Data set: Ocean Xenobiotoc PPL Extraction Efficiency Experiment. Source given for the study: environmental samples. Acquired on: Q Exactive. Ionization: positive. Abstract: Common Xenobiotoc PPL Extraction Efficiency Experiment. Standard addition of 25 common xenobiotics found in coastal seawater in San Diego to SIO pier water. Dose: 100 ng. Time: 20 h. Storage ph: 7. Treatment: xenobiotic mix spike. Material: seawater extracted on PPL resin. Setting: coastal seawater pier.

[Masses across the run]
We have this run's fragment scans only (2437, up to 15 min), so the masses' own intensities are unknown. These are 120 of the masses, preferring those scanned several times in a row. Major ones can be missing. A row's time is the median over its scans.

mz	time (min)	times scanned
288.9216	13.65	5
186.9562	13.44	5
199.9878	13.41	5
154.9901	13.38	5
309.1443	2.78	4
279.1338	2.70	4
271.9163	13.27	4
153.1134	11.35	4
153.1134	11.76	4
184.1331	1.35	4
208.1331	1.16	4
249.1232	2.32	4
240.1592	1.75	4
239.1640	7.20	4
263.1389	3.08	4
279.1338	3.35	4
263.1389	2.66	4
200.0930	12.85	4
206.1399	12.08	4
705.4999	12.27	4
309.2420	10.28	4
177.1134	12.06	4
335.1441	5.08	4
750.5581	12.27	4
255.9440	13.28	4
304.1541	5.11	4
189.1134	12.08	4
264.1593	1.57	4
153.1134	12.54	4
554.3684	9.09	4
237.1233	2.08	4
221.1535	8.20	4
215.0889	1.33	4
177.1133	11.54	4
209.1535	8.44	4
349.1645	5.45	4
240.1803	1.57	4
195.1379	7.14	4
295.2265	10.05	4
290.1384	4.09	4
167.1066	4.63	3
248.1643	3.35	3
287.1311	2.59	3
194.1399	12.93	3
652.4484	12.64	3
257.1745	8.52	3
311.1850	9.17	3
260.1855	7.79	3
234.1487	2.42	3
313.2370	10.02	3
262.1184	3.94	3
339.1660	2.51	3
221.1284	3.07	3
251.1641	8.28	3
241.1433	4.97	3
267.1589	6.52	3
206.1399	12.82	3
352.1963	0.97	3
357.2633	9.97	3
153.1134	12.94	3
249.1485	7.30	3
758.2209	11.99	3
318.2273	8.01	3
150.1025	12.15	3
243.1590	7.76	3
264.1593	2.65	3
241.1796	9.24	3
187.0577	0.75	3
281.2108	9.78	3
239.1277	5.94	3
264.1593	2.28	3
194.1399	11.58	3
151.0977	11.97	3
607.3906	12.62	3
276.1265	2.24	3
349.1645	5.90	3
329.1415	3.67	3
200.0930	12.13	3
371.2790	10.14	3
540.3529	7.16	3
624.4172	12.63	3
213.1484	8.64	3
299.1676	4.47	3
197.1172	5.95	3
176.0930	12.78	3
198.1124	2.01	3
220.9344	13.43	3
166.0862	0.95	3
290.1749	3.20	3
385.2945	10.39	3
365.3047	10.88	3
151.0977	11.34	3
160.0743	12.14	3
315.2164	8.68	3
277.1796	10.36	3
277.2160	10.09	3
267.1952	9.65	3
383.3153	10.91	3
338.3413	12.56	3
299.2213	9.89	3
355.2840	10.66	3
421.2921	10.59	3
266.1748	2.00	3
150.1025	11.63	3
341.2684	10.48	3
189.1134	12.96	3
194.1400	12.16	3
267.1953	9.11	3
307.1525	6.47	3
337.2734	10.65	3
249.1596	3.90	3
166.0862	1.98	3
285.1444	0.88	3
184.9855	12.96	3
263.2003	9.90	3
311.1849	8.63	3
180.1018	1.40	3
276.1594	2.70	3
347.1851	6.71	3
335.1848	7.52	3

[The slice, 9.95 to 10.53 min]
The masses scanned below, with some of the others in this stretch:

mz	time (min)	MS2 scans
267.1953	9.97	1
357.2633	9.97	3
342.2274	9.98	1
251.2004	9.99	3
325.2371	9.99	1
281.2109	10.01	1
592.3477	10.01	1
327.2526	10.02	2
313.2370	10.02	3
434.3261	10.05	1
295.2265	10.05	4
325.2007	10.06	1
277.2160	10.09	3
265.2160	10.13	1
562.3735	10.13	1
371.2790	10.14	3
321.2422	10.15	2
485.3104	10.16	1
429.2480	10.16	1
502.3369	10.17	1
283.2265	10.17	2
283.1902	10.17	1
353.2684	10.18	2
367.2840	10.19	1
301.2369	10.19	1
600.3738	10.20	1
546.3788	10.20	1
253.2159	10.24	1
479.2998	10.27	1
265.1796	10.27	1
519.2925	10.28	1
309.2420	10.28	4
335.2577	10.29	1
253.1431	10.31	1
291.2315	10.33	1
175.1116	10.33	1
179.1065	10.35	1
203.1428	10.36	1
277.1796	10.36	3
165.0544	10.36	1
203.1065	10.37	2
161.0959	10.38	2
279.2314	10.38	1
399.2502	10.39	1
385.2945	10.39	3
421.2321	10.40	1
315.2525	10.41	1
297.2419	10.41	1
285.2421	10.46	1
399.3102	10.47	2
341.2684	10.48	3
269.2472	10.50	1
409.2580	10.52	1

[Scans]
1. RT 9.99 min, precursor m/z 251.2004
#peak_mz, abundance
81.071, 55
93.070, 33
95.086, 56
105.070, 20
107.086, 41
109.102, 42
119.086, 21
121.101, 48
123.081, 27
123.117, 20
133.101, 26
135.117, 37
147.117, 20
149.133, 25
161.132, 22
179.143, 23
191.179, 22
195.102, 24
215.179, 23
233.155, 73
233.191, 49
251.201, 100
Composition C16H27O2+; not identified further. Confidence 1.00.
Annotated peaks: m/z 251.201 C16H27O2+ precursor | m/z 233.191 C16H25O+ loss of H2O | m/z 215.179 C16H23+ loss of 2 H2O | m/z 191.179 C14H23+ loss of C2H4O2 | m/z 179.143 C12H19O+ loss of C4H8O | m/z 161.132 C12H17+ loss of C4H10O2 | m/z 149.133 C11H17+ loss of C5H10O2 | m/z 147.117 C11H15+ loss of C5H12O2 | m/z 135.117 C10H15+ loss of C6H12O2 | m/z 123.117 C9H15+ loss of C7H12O2 | m/z 123.081 C8H11O+ loss of C8H16O | m/z 119.086 C9H11+ loss of C7H16O2 | m/z 109.102 C8H13+ loss of C8H14O2 | m/z 107.086 C8H11+ loss of C8H16O2 | m/z 105.070 C8H9+ loss of C8H18O2 | m/z 95.086 C7H11+ loss of C9H16O2 | m/z 93.070 C7H9+ loss of C9H18O2 | m/z 81.071 C6H9+ loss of C10H18O2

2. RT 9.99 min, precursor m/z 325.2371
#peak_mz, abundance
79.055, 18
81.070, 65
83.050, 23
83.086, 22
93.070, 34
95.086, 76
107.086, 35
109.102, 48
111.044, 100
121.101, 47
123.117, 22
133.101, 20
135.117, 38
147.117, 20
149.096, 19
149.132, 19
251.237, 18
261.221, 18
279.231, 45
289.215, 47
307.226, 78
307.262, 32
Composition C19H33O4+; not identified further. Confidence 1.00.
Annotated peaks: m/z 261.221 C18H29O+ loss of CH2O2 + H2O | m/z 251.237 C17H31O+ loss of C2H2O3 | m/z 149.132 C11H17+ loss of C8H16O4 | m/z 149.096 C10H13O+ loss of C9H20O3 | m/z 147.117 C11H15+ loss of C8H18O4 | m/z 135.117 C10H15+ loss of C9H18O4 | m/z 123.117 C9H15+ | m/z 111.044 C6H7O2+ | m/z 109.102 C8H13+ | m/z 107.086 C8H11+ | m/z 95.086 C7H11+ | m/z 93.070 C7H9+ | m/z 83.086 C6H11+ | m/z 83.050 C5H7O+ | m/z 81.070 C6H9+ | m/z 79.055 C6H7+

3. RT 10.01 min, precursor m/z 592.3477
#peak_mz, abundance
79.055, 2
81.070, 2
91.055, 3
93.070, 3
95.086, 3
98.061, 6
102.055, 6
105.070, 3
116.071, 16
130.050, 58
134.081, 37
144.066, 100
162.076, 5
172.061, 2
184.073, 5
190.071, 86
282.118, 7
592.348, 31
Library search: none. Ranked ion formulas (unconfirmed): C32H50NO9+, score 0.86. Assuming C32H50NO9+: fragments: 282.118 C10H20NO8+, 190.071 C7H12NO5+, 162.076 C6H12NO4+.

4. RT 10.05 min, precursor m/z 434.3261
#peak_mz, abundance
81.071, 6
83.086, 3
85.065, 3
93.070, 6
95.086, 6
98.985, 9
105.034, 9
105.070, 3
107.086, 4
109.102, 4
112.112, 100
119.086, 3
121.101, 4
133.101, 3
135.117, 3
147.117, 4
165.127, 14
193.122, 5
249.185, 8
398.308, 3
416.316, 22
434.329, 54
Composition C26H44NO4+; not identified further. Confidence 1.00.
Annotated peaks: m/z 434.329 C26H44NO4+ precursor | m/z 416.316 C26H42NO3+ loss of H2O | m/z 249.185 C16H25O2+ loss of C10H19NO2 | m/z 193.122 C12H17O2+ | m/z 165.127 C11H17O+ | m/z 112.112 C7H14N+ | m/z 109.102 C8H13+ | m/z 105.034 C7H5O+ | m/z 95.086 C7H11+ | m/z 93.070 C7H9+ | m/z 81.071 C6H9+

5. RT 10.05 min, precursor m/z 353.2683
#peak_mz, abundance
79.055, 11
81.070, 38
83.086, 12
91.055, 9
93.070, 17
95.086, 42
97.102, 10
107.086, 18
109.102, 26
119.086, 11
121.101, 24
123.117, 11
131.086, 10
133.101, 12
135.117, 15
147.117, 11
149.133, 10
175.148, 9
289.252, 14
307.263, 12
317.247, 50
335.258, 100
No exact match. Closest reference: FA 18:2;O ([M+H]+ 297.2424), shifted by +56.0262 (+C3H4O). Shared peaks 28, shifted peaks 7. So [M+H]+ of C21H36O4. The link is tentative.
Annotated peaks: m/z 335.258 C21H35O3+ loss of H2O | m/z 317.247 C21H33O2+ loss of 2 H2O | m/z 307.263 C20H35O2+ loss of CH2O2 | m/z 289.252 C20H33O+ loss of CH2O2 + H2O | m/z 175.148 C13H19+ loss of C8H18O4 | m/z 149.133 C11H17+ | m/z 147.117 C11H15+ | m/z 135.117 C10H15+ | m/z 131.086 C10H11+ | m/z 123.117 C9H15+ | m/z 119.086 C9H11+ | m/z 109.102 C8H13+ | m/z 107.086 C8H11+ | m/z 97.102 C7H13+ | m/z 95.086 C7H11+ | m/z 93.070 C7H9+ | m/z 83.086 C6H11+ | m/z 81.070 C6H9+ | m/z 79.055 C6H7+

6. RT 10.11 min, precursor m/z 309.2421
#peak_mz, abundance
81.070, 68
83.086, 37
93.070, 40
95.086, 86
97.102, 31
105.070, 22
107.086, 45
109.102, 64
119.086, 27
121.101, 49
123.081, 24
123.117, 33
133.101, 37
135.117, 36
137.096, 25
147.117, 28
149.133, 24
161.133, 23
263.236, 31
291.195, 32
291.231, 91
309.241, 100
Composition C19H33O3+; not identified further. Confidence 0.99.
Annotated peaks: m/z 309.241 C19H33O3+ precursor | m/z 161.133 C12H17+ loss of C7H16O3 | m/z 149.133 C11H17+ loss of C8H16O3 | m/z 147.117 C11H15+ loss of C8H18O3 | m/z 137.096 C9H13O+ loss of C10H20O2 | m/z 135.117 C10H15+ loss of C9H18O3 | m/z 123.117 C9H15+ loss of C10H18O3 | m/z 123.081 C8H11O+ loss of C11H22O2 | m/z 119.086 C9H11+ loss of C10H22O3 | m/z 109.102 C8H13+ | m/z 107.086 C8H11+ | m/z 105.070 C8H9+ | m/z 97.102 C7H13+ | m/z 95.086 C7H11+ | m/z 93.070 C7H9+ | m/z 83.086 C6H11+ | m/z 81.070 C6H9+

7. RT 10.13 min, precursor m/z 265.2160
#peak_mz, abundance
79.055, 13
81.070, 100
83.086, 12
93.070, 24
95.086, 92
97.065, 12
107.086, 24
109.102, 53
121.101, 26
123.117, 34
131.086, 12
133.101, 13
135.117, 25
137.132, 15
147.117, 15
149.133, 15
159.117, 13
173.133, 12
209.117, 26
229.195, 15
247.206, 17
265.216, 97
Composition C17H29O2+; not identified further. Confidence 1.00.
Annotated peaks: m/z 265.216 C17H29O2+ precursor | m/z 247.206 C17H27O+ loss of H2O | m/z 229.195 C17H25+ loss of 2 H2O | m/z 149.133 C11H17+ loss of C6H12O2 | m/z 147.117 C11H15+ loss of C6H14O2 | m/z 137.132 C10H17+ loss of C7H12O2 | m/z 135.117 C10H15+ loss of C7H14O2 | m/z 131.086 C10H11+ | m/z 123.117 C9H15+ loss of C8H14O2 | m/z 109.102 C8H13+ loss of C9H16O2 | m/z 107.086 C8H11+ loss of C9H18O2 | m/z 97.065 C6H9O+ loss of C11H20O | m/z 95.086 C7H11+ loss of C10H18O2 | m/z 93.070 C7H9+ loss of C10H20O2 | m/z 83.086 C6H11+ loss of C11H18O2 | m/z 81.070 C6H9+ loss of C11H20O2 | m/z 79.055 C6H7+ loss of C11H22O2

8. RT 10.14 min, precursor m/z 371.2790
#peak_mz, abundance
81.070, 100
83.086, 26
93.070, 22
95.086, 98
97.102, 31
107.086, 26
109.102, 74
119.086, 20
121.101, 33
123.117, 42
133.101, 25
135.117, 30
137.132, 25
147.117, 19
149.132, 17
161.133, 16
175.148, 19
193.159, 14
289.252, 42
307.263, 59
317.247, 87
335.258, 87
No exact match. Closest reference: a known compound, O=C(O)CCCCCCCCCCC(=O)CCCCC(=O)O ([M+H]+ 315.2166), shifted by +56.0626 (+C4H8). (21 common, 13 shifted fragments) Likely C21H38O5, observed as [M+H]+. Suggests C4H8 more (longer chain). The scaffold is a hypothesis.
Annotated peaks: m/z 335.258 C21H35O3+ loss of 2 H2O | m/z 317.247 C21H33O2+ loss of 3 H2O | m/z 307.263 C20H35O2+ loss of CH2O2 + H2O | m/z 289.252 C20H33O+ | m/z 193.159 C13H21O+ loss of C8H18O4 | m/z 175.148 C13H19+ | m/z 161.133 C12H17+ | m/z 149.132 C11H17+ | m/z 147.117 C11H15+ | m/z 137.132 C10H17+ | m/z 135.117 C10H15+ | m/z 123.117 C9H15+ | m/z 119.086 C9H11+ | m/z 109.102 C8H13+ | m/z 107.086 C8H11+ | m/z 97.102 C7H13+ | m/z 95.086 C7H11+ | m/z 93.070 C7H9+ | m/z 83.086 C6H11+ | m/z 81.070 C6H9+

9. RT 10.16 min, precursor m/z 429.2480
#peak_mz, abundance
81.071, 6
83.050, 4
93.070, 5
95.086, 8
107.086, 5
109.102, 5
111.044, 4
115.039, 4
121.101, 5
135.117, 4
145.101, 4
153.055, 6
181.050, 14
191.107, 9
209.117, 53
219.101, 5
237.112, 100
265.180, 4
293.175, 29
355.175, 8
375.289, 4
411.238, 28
Composition C22H37O8+; not identified further. Confidence 0.97.
Annotated peaks: m/z 411.238 C22H35O7+ loss of H2O | m/z 355.175 C18H27O7+ loss of C4H10O | m/z 293.175 C17H25O4+ loss of C5H12O4 | m/z 237.112 C13H17O4+ loss of C9H20O4 | m/z 219.101 C13H15O3+ | m/z 209.117 C12H17O3+ | m/z 191.107 C12H15O2+ | m/z 181.050 C9H9O4+ | m/z 153.055 C8H9O3+ | m/z 135.117 C10H15+ | m/z 109.102 C8H13+ | m/z 107.086 C8H11+ | m/z 95.086 C7H11+ | m/z 93.070 C7H9+ | m/z 83.050 C5H7O+ | m/z 81.071 C6H9+

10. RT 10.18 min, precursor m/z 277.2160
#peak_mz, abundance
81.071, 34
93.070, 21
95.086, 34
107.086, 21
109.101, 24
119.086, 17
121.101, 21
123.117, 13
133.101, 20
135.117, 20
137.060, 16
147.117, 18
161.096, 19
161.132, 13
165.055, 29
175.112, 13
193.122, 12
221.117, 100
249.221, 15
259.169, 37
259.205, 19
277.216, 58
Composition C18H29O2+; not identified further. Confidence 1.00.
Annotated peaks: m/z 277.216 C18H29O2+ precursor | m/z 249.221 C17H29O+ loss of CO | m/z 193.122 C12H17O2+ loss of C6H12 | m/z 175.112 C12H15O+ loss of C6H14O | m/z 161.132 C12H17+ loss of C6H12O2 | m/z 161.096 C11H13O+ loss of C7H16O | m/z 147.117 C11H15+ loss of C7H14O2 | m/z 137.060 C8H9O2+ loss of C10H20 | m/z 135.117 C10H15+ loss of C8H14O2 | m/z 123.117 C9H15+ loss of C9H14O2 | m/z 119.086 C9H11+ loss of C9H18O2 | m/z 109.101 C8H13+ loss of C10H16O2 | m/z 107.086 C8H11+ loss of C10H18O2 | m/z 95.086 C7H11+ loss of C11H18O2 | m/z 93.070 C7H9+ loss of C11H20O2 | m/z 81.071 C6H9+ loss of C12H20O2

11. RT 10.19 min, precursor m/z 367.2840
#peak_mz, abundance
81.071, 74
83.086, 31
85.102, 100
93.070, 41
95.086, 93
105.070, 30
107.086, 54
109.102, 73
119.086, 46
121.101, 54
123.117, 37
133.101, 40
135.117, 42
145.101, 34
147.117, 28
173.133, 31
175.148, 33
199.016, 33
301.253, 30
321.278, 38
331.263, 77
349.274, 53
Level 3: related to FA 20:2, with +C2H2O2 (+58.0055 Da). 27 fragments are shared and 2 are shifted. Likely C22H38O4, observed as [M+H]+. The scaffold is a hypothesis.
Annotated peaks: m/z 349.274 C22H37O3+ loss of H2O | m/z 331.263 C22H35O2+ loss of 2 H2O | m/z 175.148 C13H19+ loss of C9H20O4 | m/z 147.117 C11H15+ | m/z 135.117 C10H15+ | m/z 123.117 C9H15+ | m/z 119.086 C9H11+ | m/z 109.102 C8H13+ | m/z 107.086 C8H11+ | m/z 105.070 C8H9+ | m/z 95.086 C7H11+ | m/z 93.070 C7H9+ | m/z 85.102 C6H13+ | m/z 83.086 C6H11+ | m/z 81.071 C6H9+

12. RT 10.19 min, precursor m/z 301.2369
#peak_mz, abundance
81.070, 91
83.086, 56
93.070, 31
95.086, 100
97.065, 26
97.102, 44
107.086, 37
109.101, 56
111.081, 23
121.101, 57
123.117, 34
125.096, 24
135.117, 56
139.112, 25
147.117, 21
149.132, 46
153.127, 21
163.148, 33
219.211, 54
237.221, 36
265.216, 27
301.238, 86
C17H33O4+; most likely C17H32O4 as [M+H]+. No structure assigned. Confidence 0.97.
Annotated peaks: m/z 301.238 C17H33O4+ precursor | m/z 265.216 C17H29O2+ loss of 2 H2O | m/z 237.221 C16H29O+ loss of CH2O2 + H2O | m/z 219.211 C16H27+ | m/z 163.148 C12H19+ | m/z 153.127 C10H17O+ loss of C7H16O3 | m/z 149.132 C11H17+ | m/z 147.117 C11H15+ | m/z 139.112 C9H15O+ loss of C8H18O3 | m/z 135.117 C10H15+ | m/z 125.096 C8H13O+ loss of C9H20O3 | m/z 123.117 C9H15+ loss of C8H18O4 | m/z 111.081 C7H11O+ loss of C10H22O3 | m/z 109.101 C8H13+ loss of C9H20O4 | m/z 107.086 C8H11+ | m/z 97.102 C7H13+ | m/z 97.065 C6H9O+ | m/z 95.086 C7H11+ | m/z 93.070 C7H9+ | m/z 83.086 C6H11+ | m/z 81.070 C6H9+
Structure candidates for C17H32O4 [M+H]+, most likely first: Heptadecanedioic acid, O=C(O)CCCCCCCCCCCCCCCC(=O)O, p=46% | other, p=54%

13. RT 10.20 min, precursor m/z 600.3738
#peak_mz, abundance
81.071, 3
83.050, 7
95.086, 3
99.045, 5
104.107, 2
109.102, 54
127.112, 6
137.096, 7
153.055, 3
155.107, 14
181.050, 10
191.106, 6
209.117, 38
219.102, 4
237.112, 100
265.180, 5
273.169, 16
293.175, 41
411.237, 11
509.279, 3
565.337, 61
C31H54NO10+; most likely C31H50O10 as [M+NH4]+. No structure assigned. Confidence 0.84.
Annotated peaks: m/z 565.337 C31H49O9+ loss of H2O + NH3 | m/z 411.237 C22H35O7+ loss of C9H19NO3 | m/z 293.175 C17H25O4+ | m/z 273.169 C14H25O5+ | m/z 265.180 C16H25O3+ | m/z 237.112 C13H17O4+ | m/z 219.102 C13H15O3+ | m/z 209.117 C12H17O3+ | m/z 191.106 C12H15O2+ | m/z 181.050 C9H9O4+ | m/z 155.107 C9H15O2+ | m/z 137.096 C9H13O+ | m/z 127.112 C8H15O+ | m/z 109.102 C8H13+ | m/z 99.045 C5H7O2+ | m/z 83.050 C5H7O+

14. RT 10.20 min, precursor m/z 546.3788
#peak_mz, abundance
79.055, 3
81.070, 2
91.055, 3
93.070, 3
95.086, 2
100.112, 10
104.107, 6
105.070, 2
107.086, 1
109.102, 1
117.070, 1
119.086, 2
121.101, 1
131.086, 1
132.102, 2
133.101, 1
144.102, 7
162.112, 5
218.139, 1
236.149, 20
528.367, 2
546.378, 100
[M+H]+ of LDGTS 22:6, C32H51NO6 (rule-based lipid annotation). The chain is known only by its carbons and double bonds.
Annotated peaks: m/z 546.378 C32H52NO6+ precursor | m/z 236.149 C10H22NO5+ | m/z 218.139 C10H20NO4+ | m/z 162.112 C7H16NO3+ | m/z 144.102 C7H14NO2+ | m/z 132.102 C6H14NO2+ | m/z 131.086 C10H11+ | m/z 119.086 C9H11+ | m/z 117.070 C9H9+ | m/z 109.102 C8H13+ | m/z 107.086 C8H11+ | m/z 105.070 C8H9+ | m/z 100.112 C6H14N+ | m/z 95.086 C7H11+ | m/z 93.070 C7H9+ | m/z 91.055 C7H7+ | m/z 81.070 C6H9+ | m/z 79.055 C6H7+

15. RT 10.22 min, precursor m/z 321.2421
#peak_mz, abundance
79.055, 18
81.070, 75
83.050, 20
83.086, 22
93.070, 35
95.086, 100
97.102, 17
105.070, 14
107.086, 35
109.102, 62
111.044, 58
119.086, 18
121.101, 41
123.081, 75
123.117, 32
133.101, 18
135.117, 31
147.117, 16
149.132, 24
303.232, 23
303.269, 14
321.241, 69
Tentative: 6-Oxocativic acid (C20H32O3, [M+H]+), CC1=CC(=O)C2C(C)(C)CCCC2(C)C1CCC(C)CC(=O)O, or a close isomer. Alternative with the same formula: CC1=C(CCC(C)CC(=O)O)C2(C)CCCC(C)(C)C2C(=O)C1.
Annotated peaks: m/z 321.241 C20H33O3+ precursor | m/z 303.232 C20H31O2+ loss of H2O | m/z 149.132 C11H17+ loss of C9H16O3 | m/z 147.117 C11H15+ loss of C9H18O3 | m/z 135.117 C10H15+ loss of C10H18O3 | m/z 123.117 C9H15+ loss of C11H18O3 | m/z 123.081 C8H11O+ loss of C12H22O2 | m/z 119.086 C9H11+ | m/z 109.102 C8H13+ | m/z 107.086 C8H11+ | m/z 105.070 C8H9+ | m/z 95.086 C7H11+ | m/z 93.070 C7H9+ | m/z 83.086 C6H11+ | m/z 81.070 C6H9+ | m/z 79.055 C6H7+

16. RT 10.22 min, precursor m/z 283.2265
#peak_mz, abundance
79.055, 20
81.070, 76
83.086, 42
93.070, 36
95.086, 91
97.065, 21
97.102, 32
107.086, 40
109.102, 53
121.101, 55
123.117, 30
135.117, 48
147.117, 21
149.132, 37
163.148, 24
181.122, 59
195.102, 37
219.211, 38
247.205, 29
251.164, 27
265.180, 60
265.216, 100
Appears at about the same time as scan 12, and the two masses fit one molecule, C17H32O4, as [M+H]+ there and [M+H-H2O]+ here. The ion is then C17H31O3+.
Annotated peaks: m/z 265.216 C17H29O2+ loss of H2O | m/z 247.205 C17H27O+ loss of 2 H2O | m/z 219.211 C16H27+ loss of CH2O2 + H2O | m/z 181.122 C11H17O2+ loss of C6H14O | m/z 163.148 C12H19+ loss of C5H12O3 | m/z 149.132 C11H17+ loss of C6H14O3 | m/z 147.117 C11H15+ | m/z 135.117 C10H15+ loss of C7H16O3 | m/z 123.117 C9H15+ loss of C8H16O3 | m/z 109.102 C8H13+ loss of C9H18O3 | m/z 107.086 C8H11+ loss of C9H20O3 | m/z 97.102 C7H13+ loss of C10H18O3 | m/z 97.065 C6H9O+ loss of C11H22O2 | m/z 95.086 C7H11+ loss of C10H20O3 | m/z 93.070 C7H9+ loss of C10H22O3 | m/z 83.086 C6H11+ | m/z 81.070 C6H9+ | m/z 79.055 C6H7+

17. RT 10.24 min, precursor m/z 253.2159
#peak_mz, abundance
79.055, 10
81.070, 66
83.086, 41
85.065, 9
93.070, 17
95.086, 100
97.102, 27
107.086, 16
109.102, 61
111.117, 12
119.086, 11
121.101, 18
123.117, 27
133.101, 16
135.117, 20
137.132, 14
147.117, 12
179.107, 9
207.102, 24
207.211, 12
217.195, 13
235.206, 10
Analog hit: FA 20:2 | [M+H]+ | delta -56.0626 | -C4H8. (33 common, 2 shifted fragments) Likely C16H28O2, observed as [M+H]+. Reads as C4H8 fewer (shorter chain).
Annotated peaks: m/z 235.206 C16H27O+ loss of H2O | m/z 217.195 C16H25+ loss of 2 H2O | m/z 137.132 C10H17+ loss of C6H12O2 | m/z 135.117 C10H15+ loss of C6H14O2 | m/z 123.117 C9H15+ loss of C7H14O2 | m/z 119.086 C9H11+ | m/z 111.117 C8H15+ loss of C8H14O2 | m/z 109.102 C8H13+ loss of C8H16O2 | m/z 107.086 C8H11+ loss of C8H18O2 | m/z 97.102 C7H13+ loss of C9H16O2 | m/z 95.086 C7H11+ loss of C9H18O2 | m/z 93.070 C7H9+ loss of C9H20O2 | m/z 85.065 C5H9O+ loss of C11H20O | m/z 83.086 C6H11+ loss of C10H18O2 | m/z 81.070 C6H9+ loss of C10H20O2 | m/z 79.055 C6H7+ loss of C10H22O2

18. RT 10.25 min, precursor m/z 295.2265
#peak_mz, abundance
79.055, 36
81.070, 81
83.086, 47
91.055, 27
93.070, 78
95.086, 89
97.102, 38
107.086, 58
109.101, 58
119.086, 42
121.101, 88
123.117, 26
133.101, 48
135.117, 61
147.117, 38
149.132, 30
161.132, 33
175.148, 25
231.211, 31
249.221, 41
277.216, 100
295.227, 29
Composition C18H31O3+; not identified further. Confidence 1.00.
Annotated peaks: m/z 295.227 C18H31O3+ precursor | m/z 277.216 C18H29O2+ loss of H2O | m/z 249.221 C17H29O+ loss of CH2O2 | m/z 231.211 C17H27+ loss of CH2O2 + H2O | m/z 175.148 C13H19+ loss of C5H12O3 | m/z 161.132 C12H17+ loss of C6H14O3 | m/z 149.132 C11H17+ loss of C7H14O3 | m/z 147.117 C11H15+ loss of C7H16O3 | m/z 135.117 C10H15+ loss of C8H16O3 | m/z 123.117 C9H15+ loss of C9H16O3 | m/z 119.086 C9H11+ loss of C9H20O3 | m/z 109.101 C8H13+ loss of C10H18O3 | m/z 107.086 C8H11+ loss of C10H20O3 | m/z 97.102 C7H13+ loss of C11H18O3 | m/z 95.086 C7H11+ | m/z 93.070 C7H9+ | m/z 91.055 C7H7+ | m/z 83.086 C6H11+ | m/z 81.070 C6H9+ | m/z 79.055 C6H7+

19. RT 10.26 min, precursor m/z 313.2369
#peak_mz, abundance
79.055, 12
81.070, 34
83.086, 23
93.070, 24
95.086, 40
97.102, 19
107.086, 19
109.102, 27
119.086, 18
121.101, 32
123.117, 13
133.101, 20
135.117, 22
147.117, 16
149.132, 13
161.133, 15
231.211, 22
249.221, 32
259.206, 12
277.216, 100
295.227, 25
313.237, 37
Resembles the [M+H-H2O]+ spectrum of FA 18:2;O3 (m/z 311.2217); the precursor differs by +H2. (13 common, 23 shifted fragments) Ion formula C18H33O4+. Suggests two more hydrogens (a reduced form). The formula is firmer than the structure.
Annotated peaks: m/z 313.237 C18H33O4+ precursor | m/z 295.227 C18H31O3+ loss of H2O | m/z 277.216 C18H29O2+ loss of 2 H2O | m/z 259.206 C18H27O+ loss of 3 H2O | m/z 231.211 C17H27+ | m/z 161.133 C12H17+ | m/z 149.132 C11H17+ loss of C7H16O4 | m/z 147.117 C11H15+ | m/z 135.117 C10H15+ loss of C8H18O4 | m/z 123.117 C9H15+ loss of C9H18O4 | m/z 119.086 C9H11+ | m/z 109.102 C8H13+ | m/z 107.086 C8H11+ | m/z 97.102 C7H13+ | m/z 95.086 C7H11+ | m/z 93.070 C7H9+ | m/z 83.086 C6H11+ | m/z 81.070 C6H9+ | m/z 79.055 C6H7+

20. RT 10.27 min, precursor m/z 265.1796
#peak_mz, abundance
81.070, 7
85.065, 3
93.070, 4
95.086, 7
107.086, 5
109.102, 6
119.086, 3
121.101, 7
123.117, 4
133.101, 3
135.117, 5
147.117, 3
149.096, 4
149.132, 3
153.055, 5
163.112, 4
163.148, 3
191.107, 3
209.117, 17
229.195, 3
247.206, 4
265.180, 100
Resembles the [M+H-H2O]+ spectrum of Sclareolide (CC1(C)CCCC2(C)C1CCC1(C)OC(=O)CC12, m/z 233.1900); the precursor differs by +O2. 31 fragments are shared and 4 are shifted. That gives C16H25O3+. The scaffold is a hypothesis.
Annotated peaks: m/z 265.180 C16H25O3+ precursor | m/z 209.117 C12H17O3+ loss of C4H8 | m/z 191.107 C12H15O2+ loss of C4H10O | m/z 163.148 C12H19+ loss of C4H6O3 | m/z 163.112 C11H15O+ loss of C5H10O2 | m/z 153.055 C8H9O3+ loss of C8H16 | m/z 149.132 C11H17+ loss of C5H8O3 | m/z 149.096 C10H13O+ loss of C6H12O2 | m/z 147.117 C11H15+ loss of C5H10O3 | m/z 135.117 C10H15+ loss of C6H10O3 | m/z 123.117 C9H15+ loss of C7H10O3 | m/z 119.086 C9H11+ loss of C7H14O3 | m/z 109.102 C8H13+ loss of C8H12O3 | m/z 107.086 C8H11+ loss of C8H14O3 | m/z 95.086 C7H11+ loss of C9H14O3 | m/z 93.070 C7H9+ loss of C9H16O3 | m/z 81.070 C6H9+ loss of C10H16O3

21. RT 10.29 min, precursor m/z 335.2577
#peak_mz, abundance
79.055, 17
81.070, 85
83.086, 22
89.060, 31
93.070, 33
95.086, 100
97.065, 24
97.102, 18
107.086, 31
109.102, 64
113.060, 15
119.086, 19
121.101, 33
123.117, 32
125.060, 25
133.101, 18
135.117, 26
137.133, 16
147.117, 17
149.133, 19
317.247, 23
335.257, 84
Composition C21H35O3+; not identified further. Confidence 1.00.
Annotated peaks: m/z 335.257 C21H35O3+ precursor | m/z 317.247 C21H33O2+ loss of H2O | m/z 149.133 C11H17+ loss of C10H18O3 | m/z 147.117 C11H15+ loss of C10H20O3 | m/z 137.133 C10H17+ loss of C11H18O3 | m/z 135.117 C10H15+ | m/z 125.060 C7H9O2+ | m/z 123.117 C9H15+ | m/z 119.086 C9H11+ | m/z 113.060 C6H9O2+ | m/z 109.102 C8H13+ | m/z 107.086 C8H11+ | m/z 97.102 C7H13+ | m/z 97.065 C6H9O+ | m/z 95.086 C7H11+ | m/z 93.070 C7H9+ | m/z 83.086 C6H11+ | m/z 81.070 C6H9+ | m/z 79.055 C6H7+

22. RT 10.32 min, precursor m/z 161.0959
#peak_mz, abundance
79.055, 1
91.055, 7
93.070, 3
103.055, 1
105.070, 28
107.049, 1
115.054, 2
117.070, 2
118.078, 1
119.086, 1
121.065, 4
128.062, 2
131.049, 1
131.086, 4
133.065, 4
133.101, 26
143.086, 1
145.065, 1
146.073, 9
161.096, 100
Composition C11H13O+; not identified further. Confidence 1.00.
Annotated peaks: m/z 161.096 C11H13O+ precursor | m/z 146.073 C10H10O+• | m/z 145.065 C10H9O+ loss of CH4 | m/z 143.086 C11H11+ loss of H2O | m/z 133.065 C9H9O+ loss of C2H4 | m/z 131.086 C10H11+ loss of CH2O | m/z 131.049 C9H7O+ loss of C2H6 | m/z 121.065 C8H9O+ loss of C3H4 | m/z 117.070 C9H9+ loss of C2H4O | m/z 115.054 C9H7+ loss of C2H6O | m/z 105.070 C8H9+ loss of C3H4O | m/z 93.070 C7H9+ loss of C4H4O | m/z 91.055 C7H7+ loss of C4H6O | m/z 79.055 C6H7+ loss of C5H6O

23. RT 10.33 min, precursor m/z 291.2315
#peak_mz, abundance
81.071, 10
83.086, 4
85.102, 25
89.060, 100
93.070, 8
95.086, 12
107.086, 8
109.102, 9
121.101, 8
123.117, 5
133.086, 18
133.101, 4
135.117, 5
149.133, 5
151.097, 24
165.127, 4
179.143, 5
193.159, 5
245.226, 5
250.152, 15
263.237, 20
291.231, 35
Composition C19H31O2+; not identified further. Confidence 1.00.
Annotated peaks: m/z 291.231 C19H31O2+ precursor | m/z 263.237 C18H31O+ loss of CO | m/z 245.226 C18H29+ loss of CH2O2 | m/z 193.159 C13H21O+ loss of C6H10O | m/z 179.143 C12H19O+ loss of C7H12O | m/z 165.127 C11H17O+ loss of C8H14O | m/z 149.133 C11H17+ loss of C8H14O2 | m/z 135.117 C10H15+ loss of C9H16O2 | m/z 123.117 C9H15+ loss of C10H16O2 | m/z 109.102 C8H13+ loss of C11H18O2 | m/z 107.086 C8H11+ loss of C11H20O2 | m/z 95.086 C7H11+ loss of C12H20O2 | m/z 93.070 C7H9+ loss of C12H22O2 | m/z 85.102 C6H13+ | m/z 83.086 C6H11+ | m/z 81.071 C6H9+

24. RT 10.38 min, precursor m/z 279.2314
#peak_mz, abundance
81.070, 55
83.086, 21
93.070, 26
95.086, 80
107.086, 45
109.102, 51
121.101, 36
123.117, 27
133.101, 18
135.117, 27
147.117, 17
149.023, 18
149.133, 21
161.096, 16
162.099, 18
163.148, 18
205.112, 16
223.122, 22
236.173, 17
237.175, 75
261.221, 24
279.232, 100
Likely the lipid FA 18:3 (C18H30O2, [M+H]+). Confidence 0.77.
Annotated peaks: m/z 279.232 C18H31O2+ precursor | m/z 261.221 C18H29O+ loss of H2O | m/z 163.148 C12H19+ loss of C6H12O2 | m/z 149.133 C11H17+ loss of C7H14O2 | m/z 147.117 C11H15+ loss of C7H16O2 | m/z 135.117 C10H15+ loss of C8H16O2 | m/z 123.117 C9H15+ loss of C9H16O2 | m/z 109.102 C8H13+ loss of C10H18O2 | m/z 107.086 C8H11+ loss of C10H20O2 | m/z 95.086 C7H11+ loss of C11H20O2 | m/z 93.070 C7H9+ loss of C11H22O2 | m/z 83.086 C6H11+ loss of C12H20O2 | m/z 81.070 C6H9+ loss of C12H22O2

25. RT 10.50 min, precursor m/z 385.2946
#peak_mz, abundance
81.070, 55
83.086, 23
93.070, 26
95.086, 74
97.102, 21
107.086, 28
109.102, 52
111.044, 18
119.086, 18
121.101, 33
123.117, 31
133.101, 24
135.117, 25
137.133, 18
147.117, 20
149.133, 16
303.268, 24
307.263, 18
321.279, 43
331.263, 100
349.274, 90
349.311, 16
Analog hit: 8-hydroxy-8-(3-octyloxiran-2-yl)octanoic acid | CCCCCCCCC1OC1C(O)CCCCCCC(=O)O | [M+H]+ | delta +70.0419 | +C4H6O. (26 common, 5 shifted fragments) So [M+H]+ of C22H40O5. The link is tentative.
Annotated peaks: m/z 349.274 C22H37O3+ loss of 2 H2O | m/z 331.263 C22H35O2+ loss of 3 H2O | m/z 321.279 C21H37O2+ loss of CH2O2 + H2O | m/z 303.268 C21H35O+ | m/z 149.133 C11H17+ | m/z 147.117 C11H15+ | m/z 137.133 C10H17+ | m/z 135.117 C10H15+ | m/z 123.117 C9H15+ | m/z 119.086 C9H11+ | m/z 109.102 C8H13+ | m/z 107.086 C8H11+ | m/z 97.102 C7H13+ | m/z 95.086 C7H11+ | m/z 93.070 C7H9+ | m/z 83.086 C6H11+ | m/z 81.070 C6H9+

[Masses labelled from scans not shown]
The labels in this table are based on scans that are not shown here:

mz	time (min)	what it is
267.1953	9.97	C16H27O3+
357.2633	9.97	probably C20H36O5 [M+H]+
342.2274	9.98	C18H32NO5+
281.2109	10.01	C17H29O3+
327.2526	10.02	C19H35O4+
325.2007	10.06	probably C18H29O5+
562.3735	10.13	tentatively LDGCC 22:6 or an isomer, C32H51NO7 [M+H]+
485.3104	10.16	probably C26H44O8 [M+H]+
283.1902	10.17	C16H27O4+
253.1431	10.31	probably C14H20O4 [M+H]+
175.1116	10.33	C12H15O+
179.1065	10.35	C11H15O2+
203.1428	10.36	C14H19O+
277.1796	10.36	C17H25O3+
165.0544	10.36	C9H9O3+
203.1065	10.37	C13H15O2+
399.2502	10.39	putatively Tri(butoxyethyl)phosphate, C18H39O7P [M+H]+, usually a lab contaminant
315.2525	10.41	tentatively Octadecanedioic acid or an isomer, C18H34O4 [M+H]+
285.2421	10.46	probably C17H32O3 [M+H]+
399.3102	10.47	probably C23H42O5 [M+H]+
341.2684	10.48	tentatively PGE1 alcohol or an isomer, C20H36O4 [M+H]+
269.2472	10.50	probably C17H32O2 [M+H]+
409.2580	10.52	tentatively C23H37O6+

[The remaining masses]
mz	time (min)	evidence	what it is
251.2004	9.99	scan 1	C16H27O2+
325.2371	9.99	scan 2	C19H33O4+
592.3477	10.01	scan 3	unknown
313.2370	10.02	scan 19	C18H33O4+
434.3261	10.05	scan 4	C26H44NO4+
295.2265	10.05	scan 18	C18H31O3+
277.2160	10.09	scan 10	C18H29O2+
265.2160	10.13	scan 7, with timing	probably [M+H-2H2O]+ of the molecule that gives 301.2369 (C17H32O4)
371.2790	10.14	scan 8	probably C21H38O5 [M+H]+
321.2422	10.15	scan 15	tentatively 6-Oxocativic acid or an isomer, C20H32O3 [M+H]+
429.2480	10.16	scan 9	C22H37O8+
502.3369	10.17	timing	probably [M+NH4]+ of the molecule that gives 485.3104 (C26H44O8)
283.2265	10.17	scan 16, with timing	probably [M+H-H2O]+ of the molecule that gives 301.2369 (C17H32O4)
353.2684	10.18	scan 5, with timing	probably [M+H-H2O]+ of the molecule that gives 371.2790 (C21H38O5)
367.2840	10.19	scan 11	probably C22H38O4 [M+H]+
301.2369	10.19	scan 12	probably C17H32O4 [M+H]+
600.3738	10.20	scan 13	probably C31H50O10 [M+NH4]+
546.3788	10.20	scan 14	LDGTS 22:6, C32H51NO6 [M+H]+
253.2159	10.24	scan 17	probably C16H28O2 [M+H]+
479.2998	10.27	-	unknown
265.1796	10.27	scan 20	C16H25O3+
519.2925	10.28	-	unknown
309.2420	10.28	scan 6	C19H33O3+
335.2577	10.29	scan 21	C21H35O3+
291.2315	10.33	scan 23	C19H31O2+
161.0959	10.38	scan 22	C11H13O+
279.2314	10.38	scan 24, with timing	likely FA 18:3, C18H30O2 [M+H]+, though it may just be [M+H-2H2O]+ of the molecule that gives 315.2525 (tentatively Octadecanedioic acid or an isomer)
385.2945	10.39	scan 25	probably C22H40O5 [M+H]+
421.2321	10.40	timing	probably [M+Na]+ of the molecule that gives 399.2502 (putatively Tri(butoxyethyl)phosphate), usually a lab contaminant
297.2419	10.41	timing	probably [M+H-H2O]+ of the molecule that gives 315.2525 (tentatively Octadecanedioic acid or an isomer)

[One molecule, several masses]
- At 10.14 min, 2 masses probably come from one molecule, C21H38O5: 371.2790 [M+H]+ and 353.2684 [M+H-H2O]+.
- At 10.16 min, 2 masses probably come from one molecule, C26H44O8: 485.3104 [M+H]+ and 502.3369 [M+NH4]+.
- At 10.19 min, 3 masses probably come from one molecule, C17H32O4: 301.2369 [M+H]+, 283.2265 [M+H-H2O]+ and 265.2160 [M+H-2H2O]+.
- At 10.39 min, 2 masses probably come from one molecule, putatively Tri(butoxyethyl)phosphate (C18H39O7P), usually a lab contaminant: 399.2502 [M+H]+ and 421.2321 [M+Na]+.
- At 10.41 min, 2 masses probably come from one molecule, tentatively Octadecanedioic acid or an isomer (C18H34O4): 315.2525 [M+H]+ and 297.2419 [M+H-H2O]+.